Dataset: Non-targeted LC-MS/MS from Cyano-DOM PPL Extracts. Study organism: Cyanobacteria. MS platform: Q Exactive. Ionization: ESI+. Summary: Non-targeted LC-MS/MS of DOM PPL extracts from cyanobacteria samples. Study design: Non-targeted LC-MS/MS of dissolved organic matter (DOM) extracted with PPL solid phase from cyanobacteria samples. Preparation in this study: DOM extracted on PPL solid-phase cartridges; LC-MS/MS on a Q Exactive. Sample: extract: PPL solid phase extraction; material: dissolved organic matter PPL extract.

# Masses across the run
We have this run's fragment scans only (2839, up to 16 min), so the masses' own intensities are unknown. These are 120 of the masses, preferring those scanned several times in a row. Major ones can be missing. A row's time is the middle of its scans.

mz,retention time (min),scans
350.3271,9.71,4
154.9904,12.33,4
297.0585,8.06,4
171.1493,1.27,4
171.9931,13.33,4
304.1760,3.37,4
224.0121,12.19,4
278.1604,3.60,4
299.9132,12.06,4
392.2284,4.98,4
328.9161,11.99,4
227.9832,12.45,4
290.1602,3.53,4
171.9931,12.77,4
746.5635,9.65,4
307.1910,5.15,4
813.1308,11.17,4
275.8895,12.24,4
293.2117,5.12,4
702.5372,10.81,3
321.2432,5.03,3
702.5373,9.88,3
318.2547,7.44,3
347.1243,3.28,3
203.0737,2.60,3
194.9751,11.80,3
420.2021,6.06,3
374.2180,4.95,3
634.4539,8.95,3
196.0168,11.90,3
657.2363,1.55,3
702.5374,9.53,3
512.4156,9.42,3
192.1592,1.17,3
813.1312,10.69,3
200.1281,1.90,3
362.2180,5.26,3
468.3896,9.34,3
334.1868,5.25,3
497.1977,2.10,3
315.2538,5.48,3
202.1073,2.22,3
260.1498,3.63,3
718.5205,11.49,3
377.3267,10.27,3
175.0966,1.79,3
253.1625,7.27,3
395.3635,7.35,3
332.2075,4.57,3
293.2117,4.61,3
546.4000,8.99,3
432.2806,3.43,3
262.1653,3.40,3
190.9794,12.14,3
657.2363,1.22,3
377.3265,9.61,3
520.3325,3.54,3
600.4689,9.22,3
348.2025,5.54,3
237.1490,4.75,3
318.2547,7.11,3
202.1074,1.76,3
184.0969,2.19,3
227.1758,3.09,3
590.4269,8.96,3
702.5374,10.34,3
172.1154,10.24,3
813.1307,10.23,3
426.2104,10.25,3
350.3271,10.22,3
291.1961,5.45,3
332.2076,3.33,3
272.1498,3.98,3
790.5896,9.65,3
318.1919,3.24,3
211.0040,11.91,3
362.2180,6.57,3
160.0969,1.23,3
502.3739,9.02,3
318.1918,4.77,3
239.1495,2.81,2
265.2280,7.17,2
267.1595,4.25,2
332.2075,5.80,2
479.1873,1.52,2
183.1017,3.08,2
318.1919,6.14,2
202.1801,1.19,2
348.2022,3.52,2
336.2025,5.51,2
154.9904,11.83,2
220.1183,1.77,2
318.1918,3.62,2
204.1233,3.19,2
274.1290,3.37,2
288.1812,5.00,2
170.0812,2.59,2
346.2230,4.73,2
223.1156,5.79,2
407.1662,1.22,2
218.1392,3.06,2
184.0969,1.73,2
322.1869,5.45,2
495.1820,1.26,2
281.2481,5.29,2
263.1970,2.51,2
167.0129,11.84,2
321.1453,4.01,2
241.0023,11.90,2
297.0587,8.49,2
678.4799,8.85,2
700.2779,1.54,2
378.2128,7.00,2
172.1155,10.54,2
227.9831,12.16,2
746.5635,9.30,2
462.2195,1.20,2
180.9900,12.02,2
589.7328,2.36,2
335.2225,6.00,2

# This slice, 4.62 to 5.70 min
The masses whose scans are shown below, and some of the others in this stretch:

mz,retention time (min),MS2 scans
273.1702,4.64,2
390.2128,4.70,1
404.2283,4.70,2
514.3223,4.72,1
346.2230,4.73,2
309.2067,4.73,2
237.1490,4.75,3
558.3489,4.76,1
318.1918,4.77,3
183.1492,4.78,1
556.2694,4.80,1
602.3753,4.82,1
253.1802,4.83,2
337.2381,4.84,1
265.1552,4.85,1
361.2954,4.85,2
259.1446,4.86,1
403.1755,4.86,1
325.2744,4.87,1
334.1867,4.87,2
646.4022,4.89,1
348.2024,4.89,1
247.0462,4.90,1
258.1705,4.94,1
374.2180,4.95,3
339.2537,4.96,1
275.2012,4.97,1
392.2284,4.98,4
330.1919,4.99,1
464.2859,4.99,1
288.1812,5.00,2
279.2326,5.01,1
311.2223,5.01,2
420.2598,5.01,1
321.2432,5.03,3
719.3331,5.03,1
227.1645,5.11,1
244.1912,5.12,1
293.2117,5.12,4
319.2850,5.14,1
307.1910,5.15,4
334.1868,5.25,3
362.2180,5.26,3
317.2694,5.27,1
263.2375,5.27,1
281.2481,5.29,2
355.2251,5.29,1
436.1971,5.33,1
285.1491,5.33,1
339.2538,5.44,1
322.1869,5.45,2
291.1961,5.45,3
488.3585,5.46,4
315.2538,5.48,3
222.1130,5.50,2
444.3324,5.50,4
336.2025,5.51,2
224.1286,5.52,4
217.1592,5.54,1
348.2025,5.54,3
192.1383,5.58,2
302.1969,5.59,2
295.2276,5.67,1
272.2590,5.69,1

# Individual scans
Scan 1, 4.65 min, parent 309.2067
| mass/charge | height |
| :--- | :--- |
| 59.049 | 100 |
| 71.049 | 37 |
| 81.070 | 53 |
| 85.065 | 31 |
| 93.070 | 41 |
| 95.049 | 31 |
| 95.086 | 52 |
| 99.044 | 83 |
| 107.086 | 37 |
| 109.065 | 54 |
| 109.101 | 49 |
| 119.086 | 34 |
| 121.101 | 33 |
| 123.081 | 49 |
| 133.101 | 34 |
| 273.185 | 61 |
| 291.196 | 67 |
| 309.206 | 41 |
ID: The ion is C18H29O4+.
Peaks:
  59.049 = C3H7O+
  71.049 = C4H7O+
  81.070 = C6H9+
  85.065 = C5H9O+
  93.070 = C7H9+
  95.049 = C6H7O+
  95.086 = C7H11+
  99.044 = C5H7O2+
  107.086 = C8H11+
  109.065 = C7H9O+
  109.101 = C8H13+
  119.086 = C9H11+
  121.101 = C9H13+
  123.081 = C8H11O+
  133.101 = C10H13+
  273.185 = C18H25O2+ loss of 2 H2O
  291.196 = C18H27O3+ loss of H2O
  309.206 = precursor

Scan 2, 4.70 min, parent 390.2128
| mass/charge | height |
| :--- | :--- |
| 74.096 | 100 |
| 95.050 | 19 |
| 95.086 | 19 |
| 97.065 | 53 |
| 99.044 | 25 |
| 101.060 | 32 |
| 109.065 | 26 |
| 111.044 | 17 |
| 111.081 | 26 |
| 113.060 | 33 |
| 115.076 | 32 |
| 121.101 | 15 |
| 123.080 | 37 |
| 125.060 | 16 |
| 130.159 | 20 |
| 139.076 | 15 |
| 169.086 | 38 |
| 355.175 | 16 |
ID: The ion is C18H32NO8+.
Peaks:
  95.050 = C6H7O+
  95.086 = C7H11+
  97.065 = C6H9O+
  99.044 = C5H7O2+
  101.060 = C5H9O2+
  109.065 = C7H9O+
  111.044 = C6H7O2+
  111.081 = C7H11O+
  113.060 = C6H9O2+
  115.076 = C6H11O2+
  121.101 = C9H13+
  123.080 = C8H11O+
  125.060 = C7H9O2+
  139.076 = C8H11O2+
  169.086 = C9H13O3+
  355.175 = C18H27O7+ loss of H2O + NH3

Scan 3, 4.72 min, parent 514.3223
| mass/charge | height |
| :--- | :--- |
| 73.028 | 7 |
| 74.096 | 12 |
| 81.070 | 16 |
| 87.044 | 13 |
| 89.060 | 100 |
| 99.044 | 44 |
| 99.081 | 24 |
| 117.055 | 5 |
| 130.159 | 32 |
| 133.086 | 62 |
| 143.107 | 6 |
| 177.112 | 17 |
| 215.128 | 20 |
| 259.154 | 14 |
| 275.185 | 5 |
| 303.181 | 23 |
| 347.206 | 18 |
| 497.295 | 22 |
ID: The ion is C23H48NO11+.
Peaks:
  73.028 = C3H5O2+
  81.070 = C6H9+
  87.044 = C4H7O2+
  89.060 = C4H9O2+
  99.044 = C5H7O2+
  99.081 = C6H11O+
  117.055 = C5H9O3+
  133.086 = C6H13O3+
  143.107 = C8H15O2+
  177.112 = C8H17O4+
  215.128 = C11H19O4+
  259.154 = C13H23O5+
  275.185 = C14H27O5+
  497.295 = C23H45O11+ loss of NH3

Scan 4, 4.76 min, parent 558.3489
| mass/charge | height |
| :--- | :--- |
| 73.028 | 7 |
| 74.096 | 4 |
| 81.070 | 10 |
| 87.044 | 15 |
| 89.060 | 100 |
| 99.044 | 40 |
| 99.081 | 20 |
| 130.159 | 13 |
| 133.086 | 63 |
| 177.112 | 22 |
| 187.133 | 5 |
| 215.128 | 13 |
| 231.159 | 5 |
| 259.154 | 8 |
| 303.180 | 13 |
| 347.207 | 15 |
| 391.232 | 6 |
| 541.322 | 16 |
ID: C25H52NO12+; most likely C25H48O12 as [M+NH4]+. No structure assigned.
Peaks:
  73.028 = C3H5O2+
  81.070 = C6H9+
  87.044 = C4H7O2+
  89.060 = C4H9O2+
  99.044 = C5H7O2+
  99.081 = C6H11O+
  133.086 = C6H13O3+
  177.112 = C8H17O4+
  187.133 = C10H19O3+
  215.128 = C11H19O4+
  231.159 = C12H23O4+
  259.154 = C13H23O5+
  303.180 = C15H27O6+
  541.322 = C25H49O12+ loss of NH3

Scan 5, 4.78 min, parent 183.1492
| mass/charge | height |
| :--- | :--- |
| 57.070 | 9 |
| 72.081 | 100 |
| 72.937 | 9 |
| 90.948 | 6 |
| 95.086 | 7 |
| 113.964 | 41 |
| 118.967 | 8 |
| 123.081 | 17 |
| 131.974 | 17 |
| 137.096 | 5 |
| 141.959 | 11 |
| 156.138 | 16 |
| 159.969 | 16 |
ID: C10H19N2O+; most likely C10H18N2O as [M+H]+. No structure assigned.
Peaks:
  57.070 = C4H9+
  72.081 = C4H10N+
  95.086 = C7H11+ loss of C3H8N2O
  123.081 = C8H11O+ loss of C2H8N2
  137.096 = C9H13O+ loss of CH6N2
  156.138 = C9H18NO+ loss of HCN

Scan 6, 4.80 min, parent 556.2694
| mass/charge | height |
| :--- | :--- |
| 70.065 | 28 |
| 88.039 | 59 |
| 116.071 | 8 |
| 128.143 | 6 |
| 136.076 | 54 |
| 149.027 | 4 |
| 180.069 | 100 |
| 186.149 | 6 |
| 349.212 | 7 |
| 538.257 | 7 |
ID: C26H42N3O8S+; most likely C26H41N3O8S as [M+H]+. No structure assigned. Class: Peptidomimetics.
Peaks:
  70.065 = C4H8N+
  88.039 = C3H6NO2+
  116.071 = C5H10NO2+
  128.143 = C8H18N+
  136.076 = C8H10NO+
  149.027 = C5H9O3S+
  180.069 = C6H14NO3S+
  186.149 = C10H20NO2+
  349.212 = C19H29N2O4+
  538.257 = C26H40N3O7S+ loss of H2O
Candidates for C26H41N3O8S [M+H]+, with the chance of each:
  CCCCCCCC(NC=O)C(O)C(=O)NC(Cc1ccc(O)cc1)C(=O)N(C)C(CC[S+](C)[O-])C(=O)O (in silico): 0.14
  something else: 0.86

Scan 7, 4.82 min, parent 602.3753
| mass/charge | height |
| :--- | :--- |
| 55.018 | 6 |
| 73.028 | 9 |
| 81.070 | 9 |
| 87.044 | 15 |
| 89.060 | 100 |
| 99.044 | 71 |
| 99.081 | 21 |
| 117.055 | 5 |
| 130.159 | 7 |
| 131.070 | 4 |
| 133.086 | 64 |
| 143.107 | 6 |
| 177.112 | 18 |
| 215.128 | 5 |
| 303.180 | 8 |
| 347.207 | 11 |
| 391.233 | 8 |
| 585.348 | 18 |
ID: C27H56NO13+; most likely C27H52O13 as [M+NH4]+. No structure assigned.
Peaks:
  55.018 = C3H3O+
  73.028 = C3H5O2+
  81.070 = C6H9+
  87.044 = C4H7O2+
  89.060 = C4H9O2+
  99.044 = C5H7O2+
  99.081 = C6H11O+
  117.055 = C5H9O3+
  131.070 = C6H11O3+
  133.086 = C6H13O3+
  143.107 = C8H15O2+
  177.112 = C8H17O4+
  215.128 = C11H19O4+
  303.180 = C15H27O6+
  585.348 = C27H53O13+ loss of NH3

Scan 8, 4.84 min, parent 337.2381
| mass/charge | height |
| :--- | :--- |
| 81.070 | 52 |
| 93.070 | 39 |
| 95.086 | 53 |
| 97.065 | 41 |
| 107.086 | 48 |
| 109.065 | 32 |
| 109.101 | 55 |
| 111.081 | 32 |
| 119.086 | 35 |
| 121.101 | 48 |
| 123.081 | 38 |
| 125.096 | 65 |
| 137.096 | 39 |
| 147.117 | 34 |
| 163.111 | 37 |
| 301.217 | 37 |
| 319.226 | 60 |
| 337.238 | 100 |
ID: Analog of FA 18:4;O; mass difference +44.0262, +C2H4O. Likely C20H32O4, observed as [M+H]+. Treat the relationship as a lead only.
Peaks:
  81.070 = C6H9+
  93.070 = C7H9+
  95.086 = C7H11+
  97.065 = C6H9O+
  107.086 = C8H11+
  109.101 = C8H13+
  111.081 = C7H11O+
  119.086 = C9H11+
  121.101 = C9H13+
  123.081 = C8H11O+
  125.096 = C8H13O+
  137.096 = C9H13O+
  147.117 = C11H15+
  163.111 = C11H15O+
  301.217 = C20H29O2+ loss of 2 H2O
  319.226 = C20H31O3+ loss of H2O
  337.238 = precursor

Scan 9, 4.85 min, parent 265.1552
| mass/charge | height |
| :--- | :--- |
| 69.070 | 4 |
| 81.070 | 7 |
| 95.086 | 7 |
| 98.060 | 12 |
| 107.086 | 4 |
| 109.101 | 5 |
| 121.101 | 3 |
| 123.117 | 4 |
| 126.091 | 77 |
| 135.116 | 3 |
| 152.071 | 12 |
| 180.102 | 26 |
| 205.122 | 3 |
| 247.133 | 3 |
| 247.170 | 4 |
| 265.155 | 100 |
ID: The ion is C14H21N2O3+. This ion alone may not settle the call.
Peaks:
  69.070 = C5H9+
  81.070 = C6H9+
  95.086 = C7H11+
  98.060 = C5H8NO+
  107.086 = C8H11+
  109.101 = C8H13+
  121.101 = C9H13+
  123.117 = C9H15+
  126.091 = C7H12NO+
  135.116 = C10H15+
  152.071 = C8H10NO2+
  180.102 = C10H14NO2+ loss of C4H7NO
  205.122 = C13H17O2+ loss of CH4N2O
  265.155 = precursor

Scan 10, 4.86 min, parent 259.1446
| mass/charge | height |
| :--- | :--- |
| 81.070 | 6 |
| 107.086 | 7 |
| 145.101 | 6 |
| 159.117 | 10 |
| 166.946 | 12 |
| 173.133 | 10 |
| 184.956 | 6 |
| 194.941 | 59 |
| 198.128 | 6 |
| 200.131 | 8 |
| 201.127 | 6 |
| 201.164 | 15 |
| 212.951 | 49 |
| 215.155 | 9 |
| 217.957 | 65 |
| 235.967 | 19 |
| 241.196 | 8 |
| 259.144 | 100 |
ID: Neutral losses: CO2 to 215.155. By mass alone: 173.133 C13H17+, 159.117 C12H15+, 145.101 C11H13+, 107.086 C8H11+, 81.070 C6H9+.

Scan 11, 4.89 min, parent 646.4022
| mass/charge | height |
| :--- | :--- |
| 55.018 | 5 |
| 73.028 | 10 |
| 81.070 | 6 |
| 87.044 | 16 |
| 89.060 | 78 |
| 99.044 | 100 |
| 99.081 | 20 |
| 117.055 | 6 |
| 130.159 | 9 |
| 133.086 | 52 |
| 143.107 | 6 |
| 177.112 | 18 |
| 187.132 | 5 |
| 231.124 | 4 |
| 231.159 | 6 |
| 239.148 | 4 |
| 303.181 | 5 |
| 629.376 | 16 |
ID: C29H60NO14+; most likely C29H56O14 as [M+NH4]+. No structure assigned. Class: Carboxylic acids and derivatives.
Peaks:
  55.018 = C3H3O+
  73.028 = C3H5O2+
  81.070 = C6H9+
  87.044 = C4H7O2+
  89.060 = C4H9O2+
  99.044 = C5H7O2+
  99.081 = C6H11O+
  117.055 = C5H9O3+
  133.086 = C6H13O3+
  143.107 = C8H15O2+
  177.112 = C8H17O4+
  187.132 = C10H19O3+
  231.124 = C11H19O5+
  231.159 = C12H23O4+
  239.148 = C10H23O6+
  303.181 = C15H27O6+
  629.376 = C29H57O14+ loss of NH3
Candidates for C29H56O14 [M+NH4]+, with the chance of each:
  C#CCOCCOCCOCCOCCOCCOCCOCCOCCOCCOCCOCCOCCOCCO: 0.21
  something else: 0.79

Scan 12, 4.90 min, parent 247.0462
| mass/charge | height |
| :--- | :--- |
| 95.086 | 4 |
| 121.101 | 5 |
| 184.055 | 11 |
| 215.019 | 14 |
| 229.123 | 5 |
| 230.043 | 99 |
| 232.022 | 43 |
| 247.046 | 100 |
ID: C10H15O3S2+; most likely C10H14O3S2 as [M+H]+. No structure assigned.
Peaks:
  95.086 = C7H11+
  121.101 = C9H13+
  184.055 = C9H12O2S+•
  215.019 = C9H11O2S2+ loss of CH4O
  230.043 = C10H14O2S2+•
  232.022 = C9H12O3S2+•
  247.046 = precursor

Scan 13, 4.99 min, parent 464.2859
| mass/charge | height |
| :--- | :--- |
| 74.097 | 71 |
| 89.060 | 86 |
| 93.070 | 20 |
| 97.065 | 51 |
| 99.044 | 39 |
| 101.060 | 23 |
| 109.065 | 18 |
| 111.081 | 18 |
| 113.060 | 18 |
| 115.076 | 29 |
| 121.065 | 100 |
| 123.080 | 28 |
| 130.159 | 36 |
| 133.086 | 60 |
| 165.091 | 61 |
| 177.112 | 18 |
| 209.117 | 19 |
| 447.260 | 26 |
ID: The ion is C22H42NO9+.
Peaks:
  89.060 = C4H9O2+
  93.070 = C7H9+
  97.065 = C6H9O+
  99.044 = C5H7O2+
  101.060 = C5H9O2+
  109.065 = C7H9O+
  111.081 = C7H11O+
  113.060 = C6H9O2+
  115.076 = C6H11O2+
  121.065 = C8H9O+
  123.080 = C8H11O+
  133.086 = C6H13O3+
  165.091 = C10H13O2+
  177.112 = C8H17O4+
  209.117 = C12H17O3+
  447.260 = C22H39O9+ loss of NH3

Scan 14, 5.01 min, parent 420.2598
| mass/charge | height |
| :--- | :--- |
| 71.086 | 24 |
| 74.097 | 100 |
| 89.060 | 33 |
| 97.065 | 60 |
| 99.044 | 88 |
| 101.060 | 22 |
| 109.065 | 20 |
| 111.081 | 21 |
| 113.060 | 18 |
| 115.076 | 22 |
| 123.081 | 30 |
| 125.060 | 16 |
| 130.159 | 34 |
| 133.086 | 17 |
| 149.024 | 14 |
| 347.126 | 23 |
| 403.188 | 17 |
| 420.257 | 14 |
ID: The ion is C20H38NO8+.
Peaks:
  71.086 = C5H11+
  89.060 = C4H9O2+
  97.065 = C6H9O+
  99.044 = C5H7O2+
  101.060 = C5H9O2+
  109.065 = C7H9O+
  111.081 = C7H11O+
  113.060 = C6H9O2+
  115.076 = C6H11O2+
  123.081 = C8H11O+
  125.060 = C7H9O2+
  133.086 = C6H13O3+
  149.024 = C8H5O3+
  420.257 = precursor

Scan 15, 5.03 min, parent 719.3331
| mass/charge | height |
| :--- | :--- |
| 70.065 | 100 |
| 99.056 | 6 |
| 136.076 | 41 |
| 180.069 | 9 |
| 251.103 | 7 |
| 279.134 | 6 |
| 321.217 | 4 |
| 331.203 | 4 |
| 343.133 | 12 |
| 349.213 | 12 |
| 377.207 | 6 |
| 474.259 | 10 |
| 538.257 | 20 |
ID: C35H51N4O10S+; most likely C35H50N4O10S as [M+H]+. No structure assigned. Class: Peptidomimetics.
Peaks:
  70.065 = C4H8N+
  99.056 = C4H7N2O+
  136.076 = C8H10NO+
  180.069 = C6H14NO3S+
  251.103 = C12H15N2O4+
  279.134 = C14H19N2O4+
  321.217 = C18H29N2O3+
  331.203 = C19H27N2O3+
  349.213 = C19H29N2O4+

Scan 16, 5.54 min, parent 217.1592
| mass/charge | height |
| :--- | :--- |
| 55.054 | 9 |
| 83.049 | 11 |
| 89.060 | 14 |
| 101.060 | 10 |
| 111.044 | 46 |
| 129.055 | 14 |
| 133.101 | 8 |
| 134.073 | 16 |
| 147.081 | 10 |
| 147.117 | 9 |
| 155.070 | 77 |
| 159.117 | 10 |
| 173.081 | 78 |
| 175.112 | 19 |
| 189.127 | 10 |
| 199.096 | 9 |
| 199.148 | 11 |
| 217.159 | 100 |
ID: The ion is C15H21O+.

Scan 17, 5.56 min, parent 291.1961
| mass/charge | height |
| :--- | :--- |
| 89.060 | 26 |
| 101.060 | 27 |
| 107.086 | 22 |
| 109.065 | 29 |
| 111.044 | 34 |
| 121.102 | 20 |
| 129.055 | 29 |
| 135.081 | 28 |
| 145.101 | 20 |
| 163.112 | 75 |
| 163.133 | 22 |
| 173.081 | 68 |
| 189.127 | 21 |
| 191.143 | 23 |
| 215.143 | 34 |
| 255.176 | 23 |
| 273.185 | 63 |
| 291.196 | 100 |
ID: The ion is C18H27O3+.
Peaks:
  101.060 = C5H9O2+
  107.086 = C8H11+
  109.065 = C7H9O+
  111.044 = C6H7O2+
  121.102 = C9H13+
  129.055 = C6H9O3+
  135.081 = C9H11O+
  145.101 = C11H13+
  163.112 = C11H15O+
  163.133 = C8H19O3+
  189.127 = C13H17O+
  191.143 = C13H19O+
  215.143 = C15H19O+ loss of C3H8O2
  255.176 = C18H23O+ loss of 2 H2O
  273.185 = C18H25O2+ loss of H2O
  291.196 = precursor

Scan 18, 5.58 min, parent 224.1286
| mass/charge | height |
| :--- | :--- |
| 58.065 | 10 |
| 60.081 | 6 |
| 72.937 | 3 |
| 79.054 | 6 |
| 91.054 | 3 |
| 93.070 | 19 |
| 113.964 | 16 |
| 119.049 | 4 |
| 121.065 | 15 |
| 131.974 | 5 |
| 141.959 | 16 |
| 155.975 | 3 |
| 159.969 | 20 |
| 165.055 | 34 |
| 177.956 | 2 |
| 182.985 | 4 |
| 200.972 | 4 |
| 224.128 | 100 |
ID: The ion is C12H18NO3+.
Peaks:
  58.065 = C3H8N+
  60.081 = C3H10N+
  79.054 = C6H7+
  91.054 = C7H7+
  93.070 = C7H9+
  119.049 = C8H7O+
  121.065 = C8H9O+
  165.055 = C9H9O3+ loss of C3H9N
  224.128 = precursor

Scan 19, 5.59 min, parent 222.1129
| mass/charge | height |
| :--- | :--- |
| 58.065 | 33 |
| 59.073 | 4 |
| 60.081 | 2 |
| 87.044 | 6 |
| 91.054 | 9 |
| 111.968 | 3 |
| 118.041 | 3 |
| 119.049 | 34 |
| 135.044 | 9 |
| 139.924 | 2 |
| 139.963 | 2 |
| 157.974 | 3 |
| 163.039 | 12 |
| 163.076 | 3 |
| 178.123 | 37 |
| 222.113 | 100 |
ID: The ion is C12H16NO3+.
Peaks:
  58.065 = C3H8N+
  60.081 = C3H10N+
  87.044 = C4H7O2+
  91.054 = C7H7+
  119.049 = C8H7O+
  135.044 = C8H7O2+ loss of C4H9NO
  163.039 = C9H7O3+ loss of C3H9N
  163.076 = C10H11O2+ loss of C2H5NO
  178.123 = C11H16NO+ loss of CO2
  222.113 = precursor
Candidates for C12H16NO3 [M]+, with the chance of each:
  C[N+](C)(C)CC(=O)c1ccc(C(=O)O)cc1 (in silico): 0.09
  C[N+](C)(C)C(C(=O)O)C(=O)c1ccccc1 (in silico): 0.07
  something else: 0.84

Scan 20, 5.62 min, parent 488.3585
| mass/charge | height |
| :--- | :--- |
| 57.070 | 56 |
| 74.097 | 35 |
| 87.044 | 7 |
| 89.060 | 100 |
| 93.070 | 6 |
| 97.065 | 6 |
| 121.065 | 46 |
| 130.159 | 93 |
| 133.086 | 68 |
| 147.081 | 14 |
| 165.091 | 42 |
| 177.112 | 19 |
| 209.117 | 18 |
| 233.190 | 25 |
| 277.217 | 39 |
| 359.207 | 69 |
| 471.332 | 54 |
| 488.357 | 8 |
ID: The ion is C26H50NO7+. Class: Benzene and substituted derivatives.
Peaks:
  57.070 = C4H9+
  87.044 = C4H7O2+
  93.070 = C7H9+
  97.065 = C6H9O+
  121.065 = C8H9O+
  147.081 = C10H11O+
  165.091 = C10H13O2+
  209.117 = C12H17O3+
  233.190 = C16H25O+
  359.207 = C18H31O7+
  471.332 = C26H47O7+ loss of NH3
  488.357 = precursor

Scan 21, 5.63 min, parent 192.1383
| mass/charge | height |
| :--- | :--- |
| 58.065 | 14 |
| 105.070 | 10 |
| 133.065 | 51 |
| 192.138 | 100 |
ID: The ion is C12H18NO+.
Peaks:
  58.065 = C3H8N+
  105.070 = C8H9+ loss of C4H9NO
  133.065 = C9H9O+ loss of C3H9N
  192.138 = precursor

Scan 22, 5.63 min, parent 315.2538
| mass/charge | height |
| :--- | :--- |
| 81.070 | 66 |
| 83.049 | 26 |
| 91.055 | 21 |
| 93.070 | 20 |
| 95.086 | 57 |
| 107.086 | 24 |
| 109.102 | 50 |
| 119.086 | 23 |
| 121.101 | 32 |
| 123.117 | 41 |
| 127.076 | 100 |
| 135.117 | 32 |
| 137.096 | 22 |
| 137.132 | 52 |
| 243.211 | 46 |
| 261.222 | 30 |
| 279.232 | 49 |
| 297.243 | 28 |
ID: C18H35O4+; most likely C18H34O4 as [M+H]+. No structure assigned.
Peaks:
  81.070 = C6H9+
  83.049 = C5H7O+
  91.055 = C7H7+
  93.070 = C7H9+
  95.086 = C7H11+
  107.086 = C8H11+
  109.102 = C8H13+
  119.086 = C9H11+
  121.101 = C9H13+
  123.117 = C9H15+
  127.076 = C7H11O2+
  135.117 = C10H15+
  137.096 = C9H13O+
  137.132 = C10H17+
  243.211 = C18H27+
  261.222 = C18H29O+ loss of 3 H2O
  279.232 = C18H31O2+ loss of 2 H2O
  297.243 = C18H33O3+ loss of H2O

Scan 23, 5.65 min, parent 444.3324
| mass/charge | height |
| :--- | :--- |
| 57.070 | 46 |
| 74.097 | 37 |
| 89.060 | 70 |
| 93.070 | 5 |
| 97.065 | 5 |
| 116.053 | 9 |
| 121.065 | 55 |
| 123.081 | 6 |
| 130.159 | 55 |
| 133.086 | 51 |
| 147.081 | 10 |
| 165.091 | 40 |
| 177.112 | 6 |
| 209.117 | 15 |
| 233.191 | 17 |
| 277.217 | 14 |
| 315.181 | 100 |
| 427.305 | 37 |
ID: The ion is C24H46NO6+.
Peaks:
  57.070 = C4H9+
  93.070 = C7H9+
  97.065 = C6H9O+
  121.065 = C8H9O+
  123.081 = C8H11O+
  147.081 = C10H11O+
  165.091 = C10H13O2+
  209.117 = C12H17O3+
  233.191 = C16H25O+
  315.181 = C16H27O6+
  427.305 = C24H43O6+ loss of NH3

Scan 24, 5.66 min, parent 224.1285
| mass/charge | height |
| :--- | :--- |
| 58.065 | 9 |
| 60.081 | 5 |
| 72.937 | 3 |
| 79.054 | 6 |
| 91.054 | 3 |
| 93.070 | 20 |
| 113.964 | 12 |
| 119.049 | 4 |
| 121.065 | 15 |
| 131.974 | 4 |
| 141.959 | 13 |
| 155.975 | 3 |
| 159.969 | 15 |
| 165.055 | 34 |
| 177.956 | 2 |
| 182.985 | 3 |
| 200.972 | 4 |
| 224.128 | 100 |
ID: The ion is C12H18NO3+.
Peaks:
  58.065 = C3H8N+
  60.081 = C3H10N+
  79.054 = C6H7+
  91.054 = C7H7+
  93.070 = C7H9+
  119.049 = C8H7O+
  121.065 = C8H9O+
  165.055 = C9H9O3+ loss of C3H9N
  224.128 = precursor

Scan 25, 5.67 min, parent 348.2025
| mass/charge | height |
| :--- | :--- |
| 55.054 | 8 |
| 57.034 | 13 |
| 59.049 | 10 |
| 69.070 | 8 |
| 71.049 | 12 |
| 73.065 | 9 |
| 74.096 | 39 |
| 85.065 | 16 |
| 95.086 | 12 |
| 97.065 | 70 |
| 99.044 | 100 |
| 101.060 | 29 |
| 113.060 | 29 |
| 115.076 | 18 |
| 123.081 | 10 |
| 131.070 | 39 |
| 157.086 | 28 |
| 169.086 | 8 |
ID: The ion is C16H30NO7+.
Peaks:
  55.054 = C4H7+
  57.034 = C3H5O+
  59.049 = C3H7O+
  69.070 = C5H9+
  71.049 = C4H7O+
  73.065 = C4H9O+
  85.065 = C5H9O+
  95.086 = C7H11+
  97.065 = C6H9O+
  99.044 = C5H7O2+
  101.060 = C5H9O2+
  113.060 = C6H9O2+
  115.076 = C6H11O2+
  123.081 = C8H11O+
  131.070 = C6H11O3+
  157.086 = C8H13O3+
  169.086 = C9H13O3+

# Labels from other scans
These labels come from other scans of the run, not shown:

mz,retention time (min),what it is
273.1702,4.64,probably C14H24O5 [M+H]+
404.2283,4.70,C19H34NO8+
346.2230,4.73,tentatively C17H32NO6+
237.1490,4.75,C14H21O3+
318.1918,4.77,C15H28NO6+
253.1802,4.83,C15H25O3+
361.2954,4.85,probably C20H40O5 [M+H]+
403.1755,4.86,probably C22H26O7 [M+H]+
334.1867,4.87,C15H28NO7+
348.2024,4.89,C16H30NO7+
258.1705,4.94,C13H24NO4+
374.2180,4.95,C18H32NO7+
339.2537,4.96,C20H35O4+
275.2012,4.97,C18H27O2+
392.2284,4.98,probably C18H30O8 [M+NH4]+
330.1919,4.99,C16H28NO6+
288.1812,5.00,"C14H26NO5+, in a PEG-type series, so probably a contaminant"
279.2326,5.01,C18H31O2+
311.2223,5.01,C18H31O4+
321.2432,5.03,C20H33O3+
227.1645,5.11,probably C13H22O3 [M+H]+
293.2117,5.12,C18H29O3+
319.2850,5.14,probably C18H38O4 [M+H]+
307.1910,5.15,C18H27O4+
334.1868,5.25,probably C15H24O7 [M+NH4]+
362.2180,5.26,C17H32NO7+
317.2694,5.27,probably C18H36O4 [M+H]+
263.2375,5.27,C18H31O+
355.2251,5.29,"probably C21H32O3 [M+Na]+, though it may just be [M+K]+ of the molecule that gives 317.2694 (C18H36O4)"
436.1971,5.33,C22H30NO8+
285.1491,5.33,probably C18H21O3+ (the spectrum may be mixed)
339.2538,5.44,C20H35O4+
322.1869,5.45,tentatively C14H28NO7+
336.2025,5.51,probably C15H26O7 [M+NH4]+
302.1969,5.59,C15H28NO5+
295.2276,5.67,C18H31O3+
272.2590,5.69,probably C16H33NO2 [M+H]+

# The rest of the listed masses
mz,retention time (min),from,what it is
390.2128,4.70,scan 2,C18H32NO8+
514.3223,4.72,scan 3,C23H48NO11+
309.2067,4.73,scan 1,C18H29O4+
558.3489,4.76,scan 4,probably C25H48O12 [M+NH4]+
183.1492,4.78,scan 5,probably C10H18N2O [M+H]+
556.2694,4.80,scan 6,probably C26H41N3O8S [M+H]+
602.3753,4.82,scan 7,probably C27H52O13 [M+NH4]+
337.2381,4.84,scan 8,probably C20H32O4 [M+H]+
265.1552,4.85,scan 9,probably C14H21N2O3+
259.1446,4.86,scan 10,unassigned
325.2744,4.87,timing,probably [M+H-2H2O]+ of the molecule that gives 361.2954 (C20H40O5)
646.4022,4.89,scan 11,probably C29H56O14 [M+NH4]+
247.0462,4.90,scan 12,probably C10H14O3S2 [M+H]+
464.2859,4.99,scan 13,"C22H42NO9+, in a PEG-type series, so probably a contaminant"
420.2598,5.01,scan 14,"C20H38NO8+, in a PEG-type series, so probably a contaminant"
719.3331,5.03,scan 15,probably C35H50N4O10S [M+H]+
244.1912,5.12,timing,probably [M+NH4]+ of the molecule that gives 227.1645 (C13H22O3)
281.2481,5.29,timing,probably [M+H-2H2O]+ of the molecule that gives 317.2694 (C18H36O4)
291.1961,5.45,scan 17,C18H27O3+
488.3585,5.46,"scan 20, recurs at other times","C26H50NO7+ (perhaps background, or a peak's tail)"
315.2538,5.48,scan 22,probably C18H34O4 [M+H]+
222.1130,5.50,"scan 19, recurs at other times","C12H16NO3+ (perhaps background, or a peak's tail)"
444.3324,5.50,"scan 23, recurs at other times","C24H46NO6+ (perhaps background, or a peak's tail)"
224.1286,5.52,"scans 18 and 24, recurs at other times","C12H18NO3+ (perhaps background, or a peak's tail)"
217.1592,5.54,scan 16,probably C15H21O+
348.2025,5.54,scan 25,C16H30NO7+
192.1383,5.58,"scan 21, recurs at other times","C12H18NO+ (perhaps background, or a peak's tail)"

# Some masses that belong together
- At 4.85 min, 2 masses probably come from one molecule, C20H40O5: 361.2954 [M+H]+ and 325.2744 [M+H-2H2O]+.
- At 5.11 min, 2 masses probably come from one molecule, C13H22O3: 227.1645 [M+H]+ and 244.1912 [M+NH4]+.
- At 5.27 min, 2 masses probably come from one molecule, C18H36O4: 317.2694 [M+H]+ and 281.2481 [M+H-2H2O]+.